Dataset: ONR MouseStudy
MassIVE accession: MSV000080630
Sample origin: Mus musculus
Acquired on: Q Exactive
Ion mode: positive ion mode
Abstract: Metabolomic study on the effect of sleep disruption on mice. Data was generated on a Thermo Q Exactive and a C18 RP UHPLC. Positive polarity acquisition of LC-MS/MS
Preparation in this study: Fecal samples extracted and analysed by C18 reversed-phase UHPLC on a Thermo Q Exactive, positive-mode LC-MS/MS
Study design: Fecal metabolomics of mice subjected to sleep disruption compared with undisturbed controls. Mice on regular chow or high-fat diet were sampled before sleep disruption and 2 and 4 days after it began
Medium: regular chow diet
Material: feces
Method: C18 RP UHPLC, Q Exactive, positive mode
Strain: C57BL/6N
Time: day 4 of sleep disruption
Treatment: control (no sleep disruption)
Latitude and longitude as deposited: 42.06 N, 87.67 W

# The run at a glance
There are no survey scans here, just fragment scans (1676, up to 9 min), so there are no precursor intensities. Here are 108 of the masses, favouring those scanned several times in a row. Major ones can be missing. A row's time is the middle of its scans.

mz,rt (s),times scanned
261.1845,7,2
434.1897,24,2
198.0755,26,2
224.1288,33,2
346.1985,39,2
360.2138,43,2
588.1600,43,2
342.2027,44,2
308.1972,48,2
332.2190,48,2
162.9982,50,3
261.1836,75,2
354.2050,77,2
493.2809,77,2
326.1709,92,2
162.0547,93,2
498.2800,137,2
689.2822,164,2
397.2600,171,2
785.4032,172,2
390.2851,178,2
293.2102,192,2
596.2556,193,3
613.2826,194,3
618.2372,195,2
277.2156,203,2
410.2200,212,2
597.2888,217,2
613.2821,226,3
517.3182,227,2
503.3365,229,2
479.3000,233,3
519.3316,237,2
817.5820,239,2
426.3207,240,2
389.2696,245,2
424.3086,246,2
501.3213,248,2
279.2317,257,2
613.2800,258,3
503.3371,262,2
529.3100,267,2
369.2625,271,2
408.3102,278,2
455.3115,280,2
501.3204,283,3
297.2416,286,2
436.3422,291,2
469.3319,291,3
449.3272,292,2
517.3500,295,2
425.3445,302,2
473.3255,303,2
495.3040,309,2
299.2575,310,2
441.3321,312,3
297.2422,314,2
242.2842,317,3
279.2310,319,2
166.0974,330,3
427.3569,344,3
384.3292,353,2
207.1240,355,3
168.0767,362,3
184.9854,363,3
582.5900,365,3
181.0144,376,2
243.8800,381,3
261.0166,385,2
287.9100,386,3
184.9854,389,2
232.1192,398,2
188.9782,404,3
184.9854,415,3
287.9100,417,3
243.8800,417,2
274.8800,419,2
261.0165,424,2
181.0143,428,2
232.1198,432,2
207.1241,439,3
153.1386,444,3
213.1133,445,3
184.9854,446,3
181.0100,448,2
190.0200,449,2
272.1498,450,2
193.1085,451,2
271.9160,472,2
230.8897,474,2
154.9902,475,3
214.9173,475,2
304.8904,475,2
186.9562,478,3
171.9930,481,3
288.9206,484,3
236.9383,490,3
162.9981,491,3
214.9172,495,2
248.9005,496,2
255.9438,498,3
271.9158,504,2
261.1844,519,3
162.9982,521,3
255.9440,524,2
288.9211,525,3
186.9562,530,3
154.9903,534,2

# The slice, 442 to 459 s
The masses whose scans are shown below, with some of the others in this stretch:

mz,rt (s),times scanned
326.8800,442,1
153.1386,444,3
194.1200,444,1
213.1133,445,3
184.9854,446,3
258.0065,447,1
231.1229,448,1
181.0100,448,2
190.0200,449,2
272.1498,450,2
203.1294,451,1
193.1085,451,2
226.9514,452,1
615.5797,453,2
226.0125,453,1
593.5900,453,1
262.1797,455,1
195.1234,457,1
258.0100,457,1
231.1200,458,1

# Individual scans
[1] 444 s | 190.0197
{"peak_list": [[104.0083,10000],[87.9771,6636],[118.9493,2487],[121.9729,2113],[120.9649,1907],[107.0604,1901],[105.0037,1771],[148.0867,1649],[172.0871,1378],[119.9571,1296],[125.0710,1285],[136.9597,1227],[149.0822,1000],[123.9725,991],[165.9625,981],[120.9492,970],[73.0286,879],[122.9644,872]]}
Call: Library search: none. No formula scored well.

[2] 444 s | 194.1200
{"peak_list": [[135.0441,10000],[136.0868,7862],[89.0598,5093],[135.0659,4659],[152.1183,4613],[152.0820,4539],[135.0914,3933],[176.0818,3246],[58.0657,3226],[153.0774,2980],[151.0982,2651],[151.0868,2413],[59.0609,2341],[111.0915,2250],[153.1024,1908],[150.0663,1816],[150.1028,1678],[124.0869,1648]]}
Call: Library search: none. No formula scored well. Low-mass fragments fit 89.0598 C4H9O2+, 58.0657 C3H8N+. Often a marker: 89.0598 (polyethylene glycol unit); isomers are possible.

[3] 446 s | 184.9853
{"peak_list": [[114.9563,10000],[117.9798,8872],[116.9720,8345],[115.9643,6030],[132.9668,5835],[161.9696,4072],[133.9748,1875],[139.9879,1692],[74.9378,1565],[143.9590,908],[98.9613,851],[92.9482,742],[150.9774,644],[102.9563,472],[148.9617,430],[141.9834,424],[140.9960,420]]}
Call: Reads as inorganic or metal-containing ion.

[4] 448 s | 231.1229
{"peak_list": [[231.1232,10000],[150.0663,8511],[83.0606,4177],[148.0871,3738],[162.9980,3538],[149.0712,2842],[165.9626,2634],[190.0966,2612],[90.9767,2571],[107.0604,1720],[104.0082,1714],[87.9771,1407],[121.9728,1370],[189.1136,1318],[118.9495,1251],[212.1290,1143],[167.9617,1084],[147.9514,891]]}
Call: Tentative composition C12H15N4O+. The call may need more than this one scan.
Assigned peaks: 231.1232 C12H15N4O+ (precursor) | 190.0966 C10H12N3O+ (C2H3N lost) | 189.1136 C10H13N4+ (C2H2O lost) | 150.0663 C7H8N3O+ (C5H7N lost) | 149.0712 C8H9N2O+ (C4H6N2 lost) | 148.0871 C8H10N3+ (C4H5NO lost) | 107.0604 C6H7N2+ | 83.0606 C4H7N2+

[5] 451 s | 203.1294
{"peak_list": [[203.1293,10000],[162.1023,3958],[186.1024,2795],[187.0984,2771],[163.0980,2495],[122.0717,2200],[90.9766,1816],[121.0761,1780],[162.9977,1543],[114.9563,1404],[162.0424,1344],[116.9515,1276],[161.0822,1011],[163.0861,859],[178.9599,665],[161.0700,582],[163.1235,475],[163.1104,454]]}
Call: Tentative composition C11H15N4+. This scan alone may not settle the call.
Assigned peaks: 203.1293 C11H15N4+ (precursor) | 187.0984 C10H11N4+ (CH4 lost) | 186.1024 C11H12N3+ (NH3 lost) | 163.1235 C10H15N2+ (CN2 lost) | 163.1104 C9H13N3+• | 163.0980 C8H11N4+ (C3H4 lost) | 162.1023 C9H12N3+ (C2H3N lost) | 161.0822 C8H9N4+ (C3H6 lost) | 122.0717 C6H8N3+ (C5H7N lost) | 121.0761 C7H9N2+ (C4H6N2 lost)

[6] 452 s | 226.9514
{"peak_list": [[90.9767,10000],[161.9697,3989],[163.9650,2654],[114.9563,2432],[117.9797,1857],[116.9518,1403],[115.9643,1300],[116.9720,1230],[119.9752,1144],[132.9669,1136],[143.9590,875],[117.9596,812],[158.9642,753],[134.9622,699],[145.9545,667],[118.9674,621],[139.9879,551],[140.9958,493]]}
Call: Reads as salt cluster ion.

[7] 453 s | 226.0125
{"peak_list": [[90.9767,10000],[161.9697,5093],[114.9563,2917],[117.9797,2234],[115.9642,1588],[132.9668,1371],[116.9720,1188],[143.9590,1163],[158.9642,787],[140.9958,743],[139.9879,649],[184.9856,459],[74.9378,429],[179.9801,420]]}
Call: Reads as inorganic or metal-containing ion.

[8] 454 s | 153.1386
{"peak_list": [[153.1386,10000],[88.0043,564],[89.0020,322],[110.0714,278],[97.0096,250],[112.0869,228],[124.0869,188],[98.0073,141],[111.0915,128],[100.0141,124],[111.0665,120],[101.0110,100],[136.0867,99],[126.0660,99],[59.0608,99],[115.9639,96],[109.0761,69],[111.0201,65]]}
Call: Tentative composition C9H17N2+. The call may need more than this one scan.

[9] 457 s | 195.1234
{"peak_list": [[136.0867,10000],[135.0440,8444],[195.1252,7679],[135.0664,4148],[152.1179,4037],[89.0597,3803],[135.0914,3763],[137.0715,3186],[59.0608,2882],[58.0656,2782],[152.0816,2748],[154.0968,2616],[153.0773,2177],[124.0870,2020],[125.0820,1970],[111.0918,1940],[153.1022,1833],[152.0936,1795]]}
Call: Tentative composition C9H15N4O+. This scan alone may not settle the call.
Assigned peaks: 195.1252 C9H15N4O+ (precursor) | 154.0968 C7H12N3O+ (C2H3N lost) | 153.1022 C8H13N2O+ (CH2N2 lost) | 153.0773 C6H9N4O+ (C3H6 lost) | 152.1179 C8H14N3+ (HNCO lost) | 152.0936 C8H12N2O+• | 152.0816 C7H10N3O+ (C2H5N lost) | 137.0715 C7H9N2O+ (C2H6N2 lost) | 136.0867 C7H10N3+ (C2H5NO lost) | 135.0914 C8H11N2+ (CH4N2O lost) | 135.0664 C6H7N4+ (C3H8O lost) | 125.0820 C5H9N4+ (C4H6O lost) | 124.0870 C6H10N3+ (C3H5NO lost) | 111.0918 C6H11N2+ (C3H4N2O lost) | 59.0608 C2H7N2+ | 58.0656 C3H8N+

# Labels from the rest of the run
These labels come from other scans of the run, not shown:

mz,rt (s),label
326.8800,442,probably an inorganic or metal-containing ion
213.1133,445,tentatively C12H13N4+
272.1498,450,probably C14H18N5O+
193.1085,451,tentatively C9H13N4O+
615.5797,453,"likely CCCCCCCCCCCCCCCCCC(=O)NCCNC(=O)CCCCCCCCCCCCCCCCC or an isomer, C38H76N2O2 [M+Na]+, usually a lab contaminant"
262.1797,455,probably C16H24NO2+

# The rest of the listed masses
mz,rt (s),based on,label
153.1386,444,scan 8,tentatively C9H17N2+
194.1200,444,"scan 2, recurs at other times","unknown (perhaps background, or a peak's tail)"
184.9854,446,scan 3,probably an inorganic or metal-containing ion
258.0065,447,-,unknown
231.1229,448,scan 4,tentatively C12H15N4O+
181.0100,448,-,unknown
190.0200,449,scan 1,unknown
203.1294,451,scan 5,tentatively C11H15N4+
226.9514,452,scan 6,probably a salt cluster ion
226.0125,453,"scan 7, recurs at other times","probably an inorganic or metal-containing ion (perhaps background, or a peak's tail)"
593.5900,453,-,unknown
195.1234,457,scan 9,tentatively C9H15N4O+
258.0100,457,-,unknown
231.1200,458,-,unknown